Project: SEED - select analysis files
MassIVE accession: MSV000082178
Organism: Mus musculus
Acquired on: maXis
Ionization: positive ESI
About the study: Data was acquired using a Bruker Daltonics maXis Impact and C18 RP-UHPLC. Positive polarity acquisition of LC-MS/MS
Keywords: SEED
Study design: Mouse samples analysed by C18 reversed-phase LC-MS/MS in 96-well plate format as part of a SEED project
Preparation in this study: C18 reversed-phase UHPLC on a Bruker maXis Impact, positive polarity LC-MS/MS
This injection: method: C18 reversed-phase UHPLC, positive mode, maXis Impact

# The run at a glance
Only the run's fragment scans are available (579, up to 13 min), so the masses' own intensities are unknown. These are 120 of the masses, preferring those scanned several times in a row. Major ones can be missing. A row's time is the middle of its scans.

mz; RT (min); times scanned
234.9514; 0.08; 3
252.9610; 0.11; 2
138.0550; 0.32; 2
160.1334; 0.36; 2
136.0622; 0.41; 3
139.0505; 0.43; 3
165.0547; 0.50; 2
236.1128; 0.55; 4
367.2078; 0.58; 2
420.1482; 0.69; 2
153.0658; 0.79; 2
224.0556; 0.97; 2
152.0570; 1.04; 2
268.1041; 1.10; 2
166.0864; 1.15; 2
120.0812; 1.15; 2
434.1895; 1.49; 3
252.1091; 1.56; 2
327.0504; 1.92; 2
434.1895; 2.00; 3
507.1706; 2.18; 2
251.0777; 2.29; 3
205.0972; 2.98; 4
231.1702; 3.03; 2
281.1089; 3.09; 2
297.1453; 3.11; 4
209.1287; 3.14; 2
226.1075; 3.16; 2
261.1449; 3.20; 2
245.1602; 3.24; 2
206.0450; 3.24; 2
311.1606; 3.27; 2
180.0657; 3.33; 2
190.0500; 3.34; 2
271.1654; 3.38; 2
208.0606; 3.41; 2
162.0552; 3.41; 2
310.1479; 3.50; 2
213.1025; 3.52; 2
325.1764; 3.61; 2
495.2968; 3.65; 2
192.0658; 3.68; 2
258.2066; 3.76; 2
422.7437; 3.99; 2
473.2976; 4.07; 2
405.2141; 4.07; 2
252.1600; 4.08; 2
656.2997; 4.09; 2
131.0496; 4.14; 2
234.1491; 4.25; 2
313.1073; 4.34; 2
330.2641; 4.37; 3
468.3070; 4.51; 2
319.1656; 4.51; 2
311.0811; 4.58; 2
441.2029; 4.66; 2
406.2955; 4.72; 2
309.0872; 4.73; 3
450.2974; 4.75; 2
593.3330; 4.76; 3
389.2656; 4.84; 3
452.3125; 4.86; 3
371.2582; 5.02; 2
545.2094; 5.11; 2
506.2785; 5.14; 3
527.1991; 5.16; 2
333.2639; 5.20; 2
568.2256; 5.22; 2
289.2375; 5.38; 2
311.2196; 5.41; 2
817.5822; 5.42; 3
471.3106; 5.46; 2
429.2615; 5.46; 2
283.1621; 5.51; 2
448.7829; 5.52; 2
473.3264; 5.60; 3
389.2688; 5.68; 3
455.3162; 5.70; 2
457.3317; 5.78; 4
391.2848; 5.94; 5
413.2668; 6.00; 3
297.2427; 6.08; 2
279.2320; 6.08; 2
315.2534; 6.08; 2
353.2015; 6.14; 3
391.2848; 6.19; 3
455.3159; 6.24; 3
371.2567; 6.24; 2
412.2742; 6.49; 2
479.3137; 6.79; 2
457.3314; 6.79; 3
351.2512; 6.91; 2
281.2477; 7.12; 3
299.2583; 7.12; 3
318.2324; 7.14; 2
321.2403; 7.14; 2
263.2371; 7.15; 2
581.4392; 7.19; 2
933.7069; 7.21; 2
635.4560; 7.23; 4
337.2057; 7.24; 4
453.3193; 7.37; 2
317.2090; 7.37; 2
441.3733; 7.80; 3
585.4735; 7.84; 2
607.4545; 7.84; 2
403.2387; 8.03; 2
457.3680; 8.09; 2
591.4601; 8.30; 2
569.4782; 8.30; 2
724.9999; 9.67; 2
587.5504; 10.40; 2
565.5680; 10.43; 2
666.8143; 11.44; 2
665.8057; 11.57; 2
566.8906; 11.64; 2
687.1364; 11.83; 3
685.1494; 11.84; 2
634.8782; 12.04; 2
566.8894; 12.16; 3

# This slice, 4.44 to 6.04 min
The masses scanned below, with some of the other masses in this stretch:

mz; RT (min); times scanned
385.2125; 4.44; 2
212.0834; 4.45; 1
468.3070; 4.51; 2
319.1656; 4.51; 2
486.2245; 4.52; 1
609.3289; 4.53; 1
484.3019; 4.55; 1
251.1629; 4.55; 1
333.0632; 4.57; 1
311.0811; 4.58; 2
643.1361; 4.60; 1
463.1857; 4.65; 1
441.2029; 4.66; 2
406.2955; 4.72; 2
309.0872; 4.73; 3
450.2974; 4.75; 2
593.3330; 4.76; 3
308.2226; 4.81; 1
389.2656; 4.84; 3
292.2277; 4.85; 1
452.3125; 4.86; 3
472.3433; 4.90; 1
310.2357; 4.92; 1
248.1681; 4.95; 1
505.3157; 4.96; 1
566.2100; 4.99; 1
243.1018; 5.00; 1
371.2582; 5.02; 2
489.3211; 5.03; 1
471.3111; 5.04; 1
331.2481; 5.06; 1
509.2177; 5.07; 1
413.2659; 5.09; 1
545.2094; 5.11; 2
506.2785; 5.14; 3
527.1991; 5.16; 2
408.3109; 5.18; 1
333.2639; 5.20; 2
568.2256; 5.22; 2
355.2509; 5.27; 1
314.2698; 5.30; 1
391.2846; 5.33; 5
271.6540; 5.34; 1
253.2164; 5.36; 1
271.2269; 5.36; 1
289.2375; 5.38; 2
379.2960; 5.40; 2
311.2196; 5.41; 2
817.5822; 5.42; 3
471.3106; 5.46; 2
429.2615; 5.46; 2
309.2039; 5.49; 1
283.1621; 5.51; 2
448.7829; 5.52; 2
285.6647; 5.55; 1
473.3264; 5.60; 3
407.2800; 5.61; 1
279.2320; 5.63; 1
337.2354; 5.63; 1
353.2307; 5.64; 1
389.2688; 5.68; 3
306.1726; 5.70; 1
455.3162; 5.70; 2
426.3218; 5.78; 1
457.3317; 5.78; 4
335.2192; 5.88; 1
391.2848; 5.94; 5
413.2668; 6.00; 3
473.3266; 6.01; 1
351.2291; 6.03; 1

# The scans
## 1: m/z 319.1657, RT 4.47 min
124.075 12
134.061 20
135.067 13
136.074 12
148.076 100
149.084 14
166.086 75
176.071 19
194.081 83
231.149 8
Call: Likely formula C17H22N2O4 ([M+H]+, ion C17H23N2O4+). Estimated probability 0.86.
Assigned peaks:
  124.075 = C7H10NO+
  135.067 = C8H9NO+•
  148.076 = C9H10NO+
  149.084 = C9H11NO+•
  166.086 = C9H12NO2+
  176.071 = C10H10NO2+
  194.081 = C10H12NO3+
  231.149 = C14H19N2O+ (loss of C3H4O3)

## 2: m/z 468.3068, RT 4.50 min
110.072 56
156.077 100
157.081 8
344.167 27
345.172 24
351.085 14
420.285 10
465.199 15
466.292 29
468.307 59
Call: Ion formula probably C24H42N3O6+. Another ion of the same compound would help confirm this. Estimated probability 0.83.
Assigned peaks:
  110.072 = C5H8N3+
  156.077 = C6H10N3O2+
  468.307 = C24H42N3O6+ (precursor)

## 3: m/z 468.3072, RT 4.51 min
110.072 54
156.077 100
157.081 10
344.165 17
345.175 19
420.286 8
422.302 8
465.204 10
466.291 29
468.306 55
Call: Ion formula probably C24H42N3O6+. Another ion of the same compound would help confirm this. Estimated probability 0.86.
Assigned peaks:
  110.072 = C5H8N3+
  156.077 = C6H10N3O2+
  420.286 = C23H38N3O4+ (loss of CH4O2)
  422.302 = C23H40N3O4+ (loss of CH2O2)
  468.306 = C24H42N3O6+ (precursor)

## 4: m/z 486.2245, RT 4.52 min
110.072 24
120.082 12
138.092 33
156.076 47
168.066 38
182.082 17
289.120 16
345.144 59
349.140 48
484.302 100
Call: Low-mass fragments fit 168.066 C8H10NO3+, 138.092 C8H12NO+, 120.082 C8H10N+. No formula scored well. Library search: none.

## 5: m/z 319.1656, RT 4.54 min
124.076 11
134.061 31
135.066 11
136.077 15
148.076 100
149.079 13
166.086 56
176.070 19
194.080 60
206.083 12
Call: Likely formula C17H22N2O4 ([M+H]+, ion C17H23N2O4+). Estimated probability 0.84.
Assigned peaks:
  124.076 = C7H10NO+
  134.061 = C8H8NO+
  148.076 = C9H10NO+
  166.086 = C9H12NO2+
  176.070 = C10H10NO2+
  206.083 = C14H10N2+•

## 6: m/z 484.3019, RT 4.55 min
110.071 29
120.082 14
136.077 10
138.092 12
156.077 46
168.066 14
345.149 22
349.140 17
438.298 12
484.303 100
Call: Likely formula C24H41N3O7 ([M+H]+, ion C24H42N3O7+). This scan alone may not settle the call. Estimated probability 0.70.
Assigned peaks:
  110.071 = C5H8N3+
  120.082 = C8H10N+
  136.077 = C8H10NO+
  138.092 = C8H12NO+
  156.077 = C6H10N3O2+
  168.066 = C8H10NO3+
  438.298 = C23H40N3O5+ (loss of CH2O2)
  484.303 = C24H42N3O7+ (precursor)

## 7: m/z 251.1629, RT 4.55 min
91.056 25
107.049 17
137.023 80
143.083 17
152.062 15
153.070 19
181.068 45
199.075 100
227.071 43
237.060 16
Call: Low-mass fragments fit 107.049 C7H7O+. No formula scored well. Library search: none.

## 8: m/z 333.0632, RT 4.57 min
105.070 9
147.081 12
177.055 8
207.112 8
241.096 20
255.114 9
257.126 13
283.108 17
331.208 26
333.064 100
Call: The ion is C12H14N4NaO4S+. Another ion of the same compound would help confirm this.

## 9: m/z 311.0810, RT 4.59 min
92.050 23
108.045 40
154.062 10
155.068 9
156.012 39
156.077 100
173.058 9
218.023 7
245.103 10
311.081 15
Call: [M+H]+ of C12H14N4O4S, probably Sulfadimethoxine, COc1cc(NS(=O)(=O)c2ccc(N)cc2)nc(OC)n1. Estimated probability 0.79.
Assigned peaks:
  92.050 = C6H6N+
  108.045 = C6H6NO+
  154.062 = C6H8N3O2+
  156.012 = C6H6NO2S+
  156.077 = C6H10N3O2+
  218.023 = C6H8N3O4S+ (loss of C6H7N)
  245.103 = C12H13N4O2+ (loss of H2O2S)
  311.081 = C12H15N4O4S+ (precursor)
Chance of each structure for C12H14N4O4S [M+H]+:
  Sulfadimethoxine, COc1cc(NS(=O)(=O)c2ccc(N)cc2)nc(OC)n1: 79%
  sulphamoprine, COc1cc(OC)nc(NS(=O)(=O)c2ccc(N)cc2)n1: 9%
  Sulfadoxine, COc1ncnc(NS(=O)(=O)c2ccc(N)cc2)c1OC: 5%
  something else: 7%

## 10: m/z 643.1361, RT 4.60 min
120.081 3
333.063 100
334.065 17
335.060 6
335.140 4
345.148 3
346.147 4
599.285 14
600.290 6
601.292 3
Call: Appears at about the same time as scan 9, and together they fit one molecule, C12H14N4O4S, as [M+H]+ there and [2M+Na]+ here. That would make the ion C24H28N8NaO8S2+.

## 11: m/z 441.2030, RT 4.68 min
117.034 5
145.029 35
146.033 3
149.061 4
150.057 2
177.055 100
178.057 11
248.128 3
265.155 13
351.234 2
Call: Best structure, with high confidence: Diferuloyl putrescine, COc1cc(C=CC(=O)NCCCCNC(=O)C=Cc2ccc(O)c(OC)c2)ccc1O (C24H28N2O6, [M+H]+). Estimated probability 0.92.
Assigned peaks:
  117.034 = C8H5O+
  145.029 = C9H5O2+
  177.055 = C10H9O3+ feruloyl acylium
  265.155 = C14H21N2O3+
Chance of each structure for C24H28N2O6 [M+H]+:
  Diferuloyl putrescine, COc1cc(C=CC(=O)NCCCCNC(=O)C=Cc2ccc(O)c(OC)c2)ccc1O: 92%
  something else: 8%

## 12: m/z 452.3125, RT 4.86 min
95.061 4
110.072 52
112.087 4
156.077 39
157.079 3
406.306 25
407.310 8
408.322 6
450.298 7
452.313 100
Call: Level 3: related to FA 18:2 amide of histidine, with +H2O2 (+34.0055 Da). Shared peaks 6, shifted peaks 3. Formula C24H41N3O5, [M+H]+. Probably two hydroxyls across a double bond; the site is not known. Treat the relationship as a lead only.
Assigned peaks:
  95.061 = C5H7N2+
  110.072 = C5H8N3+
  112.087 = C5H10N3+
  156.077 = C6H10N3O2+
  406.306 = C23H40N3O3+ (loss of CH2O2)
  452.313 = C24H42N3O5+ (precursor)

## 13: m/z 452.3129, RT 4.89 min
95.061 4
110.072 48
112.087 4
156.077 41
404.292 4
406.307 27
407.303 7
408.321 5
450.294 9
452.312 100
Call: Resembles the [M+H]+ spectrum of FA 18:2 amide of histidine (m/z 418.3064); the precursor differs by +H2O2. 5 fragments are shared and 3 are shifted. Ion C24H42N3O5+, neutral C24H41N3O5. The scaffold is a hypothesis.
Assigned peaks:
  95.061 = C5H7N2+
  110.072 = C5H8N3+
  112.087 = C5H10N3+
  156.077 = C6H10N3O2+
  406.307 = C23H40N3O3+ (loss of CH2O2)
  452.312 = C24H42N3O5+ (precursor)

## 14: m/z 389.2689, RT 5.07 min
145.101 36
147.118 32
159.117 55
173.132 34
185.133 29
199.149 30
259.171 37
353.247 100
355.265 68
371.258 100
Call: The ion is C24H37O4+. Estimated probability 1.00.
Assigned peaks:
  145.101 = C11H13+
  147.118 = C11H15+
  159.117 = C12H15+
  185.133 = C14H17+
  199.149 = C15H19+
  259.171 = C17H23O2+
  353.247 = C24H33O2+ (loss of 2 H2O)
  371.258 = C24H35O3+ (loss of H2O)

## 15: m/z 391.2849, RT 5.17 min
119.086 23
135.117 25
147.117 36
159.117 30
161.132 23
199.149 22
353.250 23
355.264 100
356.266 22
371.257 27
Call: Likely formula C24H38O4 ([M+H]+, ion C24H39O4+). Estimated probability 0.77.
Assigned peaks:
  119.086 = C9H11+
  135.117 = C10H15+
  147.117 = C11H15+
  159.117 = C12H15+
  161.132 = C12H17+
  199.149 = C15H19+
  355.264 = C24H35O2+ (loss of 2 H2O)
Chance of each structure:
  CC(CCC(=O)O)C1CCC2C3CC(=O)C4CC(O)CCC4(C)C3CCC12C as [M+H]+: 16%
  3beta,7beta-Dihydroxychol-5-en-24-oic Acid, CC(CCC(=O)O)C1CCC2C3C(O)C=C4CC(O)CCC4(C)C3CCC12C as [M+H]+: 6%
  Muricholic acid, CC(CCC(=O)O)C1CCC2C3C(O)C(O)C4CC(O)CCC4(C)C3CCC12C as [M+H-H2O]+: 4%
  12alpha-hydroxy-3-oxo-5beta-cholan-24-oate, CC(CCC(=O)O)C1CCC2C3CCC4CC(=O)CCC4(C)C3CC(O)C12C as [M+H]+: 4%
  something else: 70%

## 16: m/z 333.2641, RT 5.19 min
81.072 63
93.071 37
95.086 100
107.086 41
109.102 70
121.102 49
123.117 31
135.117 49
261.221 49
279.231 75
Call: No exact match. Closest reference: 8-hydroxy-8-(3-octyloxiran-2-yl)octanoic acid, CCCCCCCCC1OC1C(O)CCCCCCC(=O)O ([M+H]+ 315.2530), shifted by +18.0106 (+H2O). (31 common, 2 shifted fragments) Ion formula C18H37O5+. Probably water added: a hydrated form, or a less dehydrated ion of the same compound; the site is not known. The scaffold is a hypothesis.
Assigned peaks:
  95.086 = C7H11+
  107.086 = C8H11+
  109.102 = C8H13+
  121.102 = C9H13+
  123.117 = C9H15+
  135.117 = C10H15+
  261.221 = C18H29O+
  279.231 = C18H31O2+ (loss of 3 H2O)

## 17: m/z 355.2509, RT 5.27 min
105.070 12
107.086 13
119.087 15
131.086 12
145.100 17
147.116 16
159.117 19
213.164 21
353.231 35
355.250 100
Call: Low-mass fragments fit 131.086 C10H11+, 107.086 C8H11+, 105.070 C8H9+. No formula scored well. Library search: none.

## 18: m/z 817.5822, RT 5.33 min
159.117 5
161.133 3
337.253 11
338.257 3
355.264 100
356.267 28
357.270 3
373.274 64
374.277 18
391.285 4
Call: The ion is C48H81O10+. Estimated probability 1.00. Likely class: Steroids and steroid derivatives.
Assigned peaks:
  159.117 = C12H15+
  337.253 = C24H33O+
  355.264 = C24H35O2+
  373.274 = C24H37O3+

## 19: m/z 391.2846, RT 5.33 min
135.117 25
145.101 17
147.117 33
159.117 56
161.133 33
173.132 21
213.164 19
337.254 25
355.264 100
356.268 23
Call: Likely formula C24H38O4 ([M+H]+, ion C24H39O4+). Estimated probability 0.81.
Assigned peaks:
  135.117 = C10H15+
  145.101 = C11H13+
  147.117 = C11H15+
  159.117 = C12H15+
  161.133 = C12H17+
  173.132 = C13H17+
  213.164 = C16H21+
  337.254 = C24H33O+ (loss of 3 H2O)
  355.264 = C24H35O2+ (loss of 2 H2O)
Chance of each structure:
  CC(CCC(=O)O)C1CCC2C3CC(=O)C4CC(O)CCC4(C)C3CCC12C as [M+H]+: 16%
  3beta,7beta-Dihydroxychol-5-en-24-oic Acid, CC(CCC(=O)O)C1CCC2C3C(O)C=C4CC(O)CCC4(C)C3CCC12C as [M+H]+: 6%
  Muricholic acid, CC(CCC(=O)O)C1CCC2C3C(O)C(O)C4CC(O)CCC4(C)C3CCC12C as [M+H-H2O]+: 4%
  12alpha-hydroxy-3-oxo-5beta-cholan-24-oate, CC(CCC(=O)O)C1CCC2C3CCC4CC(=O)CCC4(C)C3CC(O)C12C as [M+H]+: 4%
  something else: 70%

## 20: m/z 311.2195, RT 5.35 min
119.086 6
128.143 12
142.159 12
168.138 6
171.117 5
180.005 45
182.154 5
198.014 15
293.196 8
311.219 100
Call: The ion is C16H32NaO4+. Another ion of the same compound would help confirm this.

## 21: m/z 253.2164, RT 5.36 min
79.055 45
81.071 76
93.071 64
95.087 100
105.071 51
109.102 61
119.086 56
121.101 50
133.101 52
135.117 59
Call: Ion formula probably C16H29O2+. The call may need more than this one scan. Estimated probability 0.70.
Assigned peaks:
  79.055 = C6H7+
  93.071 = C7H9+
  105.071 = C8H9+
  109.102 = C8H13+
  119.086 = C9H11+
  121.101 = C9H13+
  133.101 = C10H13+
  135.117 = C10H15+

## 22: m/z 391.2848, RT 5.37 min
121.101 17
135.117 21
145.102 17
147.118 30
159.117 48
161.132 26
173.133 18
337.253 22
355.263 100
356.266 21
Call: The ion is C24H39O4+. Possibly formed in the source. Estimated probability 1.00.
Assigned peaks:
  121.101 = C9H13+
  135.117 = C10H15+
  145.102 = C11H13+
  147.118 = C11H15+
  159.117 = C12H15+
  161.132 = C12H17+
  173.133 = C13H17+
  337.253 = C24H33O+ (loss of 3 H2O)
  355.263 = C24H35O2+ (loss of 2 H2O)

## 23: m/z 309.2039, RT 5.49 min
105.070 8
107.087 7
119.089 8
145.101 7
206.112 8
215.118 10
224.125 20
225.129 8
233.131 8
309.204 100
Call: Low-mass fragments fit 105.070 C8H9+. No formula scored well. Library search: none.

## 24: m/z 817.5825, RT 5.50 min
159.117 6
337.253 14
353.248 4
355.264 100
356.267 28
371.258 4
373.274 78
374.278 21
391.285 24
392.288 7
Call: The ion is C48H81O10+. Estimated probability 1.00. Likely class: Steroids and steroid derivatives.
Assigned peaks:
  159.117 = C12H15+
  337.253 = C24H33O+
  353.248 = C24H33O2+
  355.264 = C24H35O2+
  371.258 = C24H35O3+
  373.274 = C24H37O3+
  391.285 = C24H39O4+

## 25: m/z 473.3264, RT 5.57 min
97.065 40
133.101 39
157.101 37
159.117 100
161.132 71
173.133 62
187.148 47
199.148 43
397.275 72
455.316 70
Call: The ion is C29H45O5+. Estimated probability 1.00.
Assigned peaks:
  97.065 = C6H9O+
  133.101 = C10H13+
  157.101 = C12H13+
  159.117 = C12H15+
  161.132 = C12H17+
  173.133 = C13H17+
  187.148 = C14H19+
  199.148 = C15H19+
  397.275 = C26H37O3+ (loss of C3H8O2)
  455.316 = C29H43O4+ (loss of H2O)

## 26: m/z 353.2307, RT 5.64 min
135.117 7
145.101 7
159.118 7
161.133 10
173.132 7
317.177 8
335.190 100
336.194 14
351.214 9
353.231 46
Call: Low-mass fragments fit 161.133 C12H17+, 159.118 C12H15+, 135.117 C10H15+. No formula scored well. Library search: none.

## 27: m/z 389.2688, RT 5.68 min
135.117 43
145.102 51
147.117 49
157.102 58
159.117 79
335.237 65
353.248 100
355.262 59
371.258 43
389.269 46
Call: The ion is C24H37O4+. Estimated probability 1.00. Likely class: Steroids and steroid derivatives.
Assigned peaks:
  135.117 = C10H15+
  145.102 = C11H13+
  147.117 = C11H15+
  157.102 = C12H13+
  159.117 = C12H15+
  335.237 = C24H31O+ (loss of 3 H2O)
  353.248 = C24H33O2+ (loss of 2 H2O)
  371.258 = C24H35O3+ (loss of H2O)
  389.269 = C24H37O4+ (precursor)
Chance of each structure for C24H36O4 [M+H]+:
  3,7-Diketocholanic acid, CC(CCC(=O)O)C1CCC2C3C(=O)CC4CC(=O)CCC4(C)C3CCC12C: 7%
  3,6-Diketocholanic acid, CC(CCC(=O)O)C1CCC2C3CC(=O)C4CC(=O)CCC4(C)C3CCC12C: 4%
  something else: 89%

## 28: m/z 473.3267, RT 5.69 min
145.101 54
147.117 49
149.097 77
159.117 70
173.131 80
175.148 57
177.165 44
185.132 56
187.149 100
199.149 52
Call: Likely formula C29H44O5 ([M+H]+, ion C29H45O5+). Estimated probability 0.92.
Assigned peaks:
  145.101 = C11H13+
  147.117 = C11H15+
  149.097 = C10H13O+
  159.117 = C12H15+
  175.148 = C13H19+
  177.165 = C13H21+
  187.149 = C14H19+
  199.149 = C15H19+

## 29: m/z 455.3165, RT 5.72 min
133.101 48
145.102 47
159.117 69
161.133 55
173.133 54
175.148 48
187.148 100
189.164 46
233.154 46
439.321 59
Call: The ion is C29H43O4+. Estimated probability 0.98.
Assigned peaks:
  133.101 = C10H13+
  145.102 = C11H13+
  159.117 = C12H15+
  161.133 = C12H17+
  173.133 = C13H17+
  175.148 = C13H19+
  187.148 = C14H19+
  189.164 = C14H21+
  233.154 = C15H21O2+

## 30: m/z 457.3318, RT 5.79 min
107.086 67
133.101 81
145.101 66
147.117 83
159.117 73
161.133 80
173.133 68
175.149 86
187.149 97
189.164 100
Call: Likely formula C29H44O4 ([M+H]+, ion C29H45O4+). Estimated probability 0.82.
Assigned peaks:
  107.086 = C8H11+
  133.101 = C10H13+
  145.101 = C11H13+
  147.117 = C11H15+
  159.117 = C12H15+
  161.133 = C12H17+
  173.133 = C13H17+
  175.149 = C13H19+
  187.149 = C14H19+
  189.164 = C14H21+

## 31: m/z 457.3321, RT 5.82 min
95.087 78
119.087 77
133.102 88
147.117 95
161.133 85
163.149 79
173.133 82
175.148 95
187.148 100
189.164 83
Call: Likely formula C29H44O4 ([M+H]+, ion C29H45O4+). Estimated probability 0.85.
Assigned peaks:
  119.087 = C9H11+
  133.102 = C10H13+
  147.117 = C11H15+
  161.133 = C12H17+
  163.149 = C12H19+
  173.133 = C13H17+
  175.148 = C13H19+
  187.148 = C14H19+
  189.164 = C14H21+
Chance of each structure for C29H44O4 [M+H]+:
  30-Norhederagenin, C=C1CCC2(C(=O)O)CCC3(C)C(=CCC4C5(C)CCC(O)C(C)(CO)C5CCC43C)C2C1: 17%
  something else: 83%

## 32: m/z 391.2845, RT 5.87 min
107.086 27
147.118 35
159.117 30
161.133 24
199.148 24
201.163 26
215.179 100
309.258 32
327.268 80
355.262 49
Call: 12-Ketolithocholic acid, C24H38O4, [M+H]+, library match (level 2). SMILES CC(CCC(=O)O)C1CCC2C3CCC4CC(O)CCC4(C)C3CC(=O)C12C Regioisomers cannot be ruled out by MS2.
Assigned peaks:
  107.086 = C8H11+
  147.118 = C11H15+
  159.117 = C12H15+
  161.133 = C12H17+
  199.148 = C15H19+
  215.179 = C16H23+
  309.258 = C23H33+
  327.268 = C23H35O+ (loss of CH2O2 + H2O)

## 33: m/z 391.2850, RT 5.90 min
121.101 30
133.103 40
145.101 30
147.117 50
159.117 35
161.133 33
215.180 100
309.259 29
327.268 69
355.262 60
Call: Level 2: 12-Ketolithocholic acid | C24H38O4 | [M+H]+ | CC(CCC(=O)O)C1CCC2C3CCC4CC(O)CCC4(C)C3CC(=O)C12C.
Assigned peaks:
  121.101 = C9H13+
  145.101 = C11H13+
  147.117 = C11H15+
  159.117 = C12H15+
  161.133 = C12H17+
  215.180 = C16H23+
  309.259 = C23H33+
  327.268 = C23H35O+ (loss of CH2O2 + H2O)

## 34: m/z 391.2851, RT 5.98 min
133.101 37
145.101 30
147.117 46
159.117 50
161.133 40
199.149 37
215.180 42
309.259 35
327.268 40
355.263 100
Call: Likely formula C24H38O4 ([M+H]+, ion C24H39O4+). Estimated probability 0.78.
Assigned peaks:
  133.101 = C10H13+
  145.101 = C11H13+
  147.117 = C11H15+
  159.117 = C12H15+
  161.133 = C12H17+
  199.149 = C15H19+
  215.180 = C16H23+
  309.259 = C23H33+
  355.263 = C24H35O2+ (loss of 2 H2O)
Chance of each structure:
  CC(CCC(=O)O)C1CCC2C3CC(=O)C4CC(O)CCC4(C)C3CCC12C as [M+H]+: 16%
  3beta,7beta-Dihydroxychol-5-en-24-oic Acid, CC(CCC(=O)O)C1CCC2C3C(O)C=C4CC(O)CCC4(C)C3CCC12C as [M+H]+: 6%
  Muricholic acid, CC(CCC(=O)O)C1CCC2C3C(O)C(O)C4CC(O)CCC4(C)C3CCC12C as [M+H-H2O]+: 4%
  12alpha-hydroxy-3-oxo-5beta-cholan-24-oate, CC(CCC(=O)O)C1CCC2C3CCC4CC(=O)CCC4(C)C3CC(O)C12C as [M+H]+: 4%
  something else: 70%

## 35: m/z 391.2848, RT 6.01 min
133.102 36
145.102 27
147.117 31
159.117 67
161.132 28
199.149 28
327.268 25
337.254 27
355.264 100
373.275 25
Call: Likely formula C24H38O4 ([M+H]+, ion C24H39O4+). Estimated probability 0.80.
Assigned peaks:
  133.102 = C10H13+
  145.102 = C11H13+
  147.117 = C11H15+
  159.117 = C12H15+
  161.132 = C12H17+
  199.149 = C15H19+
  337.254 = C24H33O+ (loss of 3 H2O)
  355.264 = C24H35O2+ (loss of 2 H2O)
  373.275 = C24H37O3+ (loss of H2O)
Chance of each structure:
  CC(CCC(=O)O)C1CCC2C3CC(=O)C4CC(O)CCC4(C)C3CCC12C as [M+H]+: 16%
  3beta,7beta-Dihydroxychol-5-en-24-oic Acid, CC(CCC(=O)O)C1CCC2C3C(O)C=C4CC(O)CCC4(C)C3CCC12C as [M+H]+: 6%
  Muricholic acid, CC(CCC(=O)O)C1CCC2C3C(O)C(O)C4CC(O)CCC4(C)C3CCC12C as [M+H-H2O]+: 4%
  12alpha-hydroxy-3-oxo-5beta-cholan-24-oate, CC(CCC(=O)O)C1CCC2C3CCC4CC(=O)CCC4(C)C3CC(O)C12C as [M+H]+: 4%
  something else: 70%

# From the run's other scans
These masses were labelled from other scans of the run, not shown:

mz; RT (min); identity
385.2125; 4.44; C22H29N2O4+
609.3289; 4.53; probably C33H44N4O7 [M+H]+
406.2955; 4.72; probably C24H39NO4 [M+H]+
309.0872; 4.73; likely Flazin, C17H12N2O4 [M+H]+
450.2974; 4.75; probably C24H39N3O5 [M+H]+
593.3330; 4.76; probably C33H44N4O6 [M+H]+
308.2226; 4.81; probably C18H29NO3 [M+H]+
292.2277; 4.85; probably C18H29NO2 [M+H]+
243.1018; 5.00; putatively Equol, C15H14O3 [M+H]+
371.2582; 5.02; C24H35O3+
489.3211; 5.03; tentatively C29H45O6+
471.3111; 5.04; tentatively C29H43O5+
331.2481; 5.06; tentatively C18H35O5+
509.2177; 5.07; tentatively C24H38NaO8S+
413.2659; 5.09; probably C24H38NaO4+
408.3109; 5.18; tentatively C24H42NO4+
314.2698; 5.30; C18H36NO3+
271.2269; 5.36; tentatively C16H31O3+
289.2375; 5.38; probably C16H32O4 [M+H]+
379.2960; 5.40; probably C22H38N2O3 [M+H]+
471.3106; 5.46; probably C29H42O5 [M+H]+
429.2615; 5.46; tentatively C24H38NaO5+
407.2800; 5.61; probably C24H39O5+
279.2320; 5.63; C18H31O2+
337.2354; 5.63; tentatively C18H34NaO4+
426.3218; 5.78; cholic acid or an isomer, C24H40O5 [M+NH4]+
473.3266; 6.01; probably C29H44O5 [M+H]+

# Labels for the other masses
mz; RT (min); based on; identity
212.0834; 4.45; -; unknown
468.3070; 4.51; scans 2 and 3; tentatively C24H42N3O6+
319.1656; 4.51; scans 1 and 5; probably C17H22N2O4 [M+H]+
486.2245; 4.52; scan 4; unknown
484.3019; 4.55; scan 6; probably C24H41N3O7 [M+H]+
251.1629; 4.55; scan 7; unknown
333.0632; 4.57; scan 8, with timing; probably [M+Na]+ of the molecule that gives 311.0811 (likely Sulfadimethoxine), often an added standard
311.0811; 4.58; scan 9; likely Sulfadimethoxine, C12H14N4O4S [M+H]+, often an added standard
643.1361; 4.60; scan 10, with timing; probably [2M+Na]+ of the molecule that gives 311.0811 (likely Sulfadimethoxine), often an added standard
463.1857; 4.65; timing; probably [M+Na]+ of the molecule that gives 441.2029 (Diferuloyl putrescine)
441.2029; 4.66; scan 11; Diferuloyl putrescine, C24H28N2O6 [M+H]+
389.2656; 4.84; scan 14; C24H37O4+
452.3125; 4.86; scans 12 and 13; probably C24H41N3O5 [M+H]+
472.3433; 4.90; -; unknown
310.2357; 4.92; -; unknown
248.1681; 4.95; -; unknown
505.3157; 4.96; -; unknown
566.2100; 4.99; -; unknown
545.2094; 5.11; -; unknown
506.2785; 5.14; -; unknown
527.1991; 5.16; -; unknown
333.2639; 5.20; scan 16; C18H37O5+
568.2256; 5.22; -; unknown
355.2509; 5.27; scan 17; unknown
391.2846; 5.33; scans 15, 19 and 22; probably C24H38O4 [M+H]+
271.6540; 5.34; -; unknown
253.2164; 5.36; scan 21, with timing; probably [M+H-2H2O]+ of the molecule that gives 289.2375 (C16H32O4)
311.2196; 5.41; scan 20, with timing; probably [M+Na]+ of the molecule that gives 289.2375 (C16H32O4)
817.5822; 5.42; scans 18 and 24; C48H81O10+
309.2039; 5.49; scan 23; unknown
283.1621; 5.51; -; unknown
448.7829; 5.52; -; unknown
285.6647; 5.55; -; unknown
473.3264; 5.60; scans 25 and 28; probably C29H44O5 [M+H]+
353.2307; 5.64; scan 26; unknown
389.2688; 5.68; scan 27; C24H37O4+
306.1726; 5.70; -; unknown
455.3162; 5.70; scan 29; C29H43O4+
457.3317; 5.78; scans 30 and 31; probably C29H44O4 [M+H]+
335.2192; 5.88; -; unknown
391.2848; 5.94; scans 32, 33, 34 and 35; putatively 12-Ketolithocholic acid, C24H38O4 [M+H]+
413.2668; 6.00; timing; probably [M+Na]+ of the molecule that gives 391.2848 (putatively 12-Ketolithocholic acid)
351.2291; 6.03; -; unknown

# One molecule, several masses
- At 4.58 min, 3 masses probably come from one molecule, likely Sulfadimethoxine (C12H14N4O4S), often an added standard: 311.0811 [M+H]+, 333.0632 [M+Na]+ and 643.1361 [2M+Na]+.
- At 4.66 min, 2 masses probably come from one molecule, Diferuloyl putrescine (C24H28N2O6): 441.2029 [M+H]+ and 463.1857 [M+Na]+.
- At 5.38 min, 3 masses probably come from one molecule, C16H32O4: 289.2375 [M+H]+, 311.2196 [M+Na]+ and 253.2164 [M+H-2H2O]+.
- At 5.94 min, 2 masses probably come from one molecule, putatively 12-Ketolithocholic acid (C24H38O4): 391.2848 [M+H]+ and 413.2668 [M+Na]+.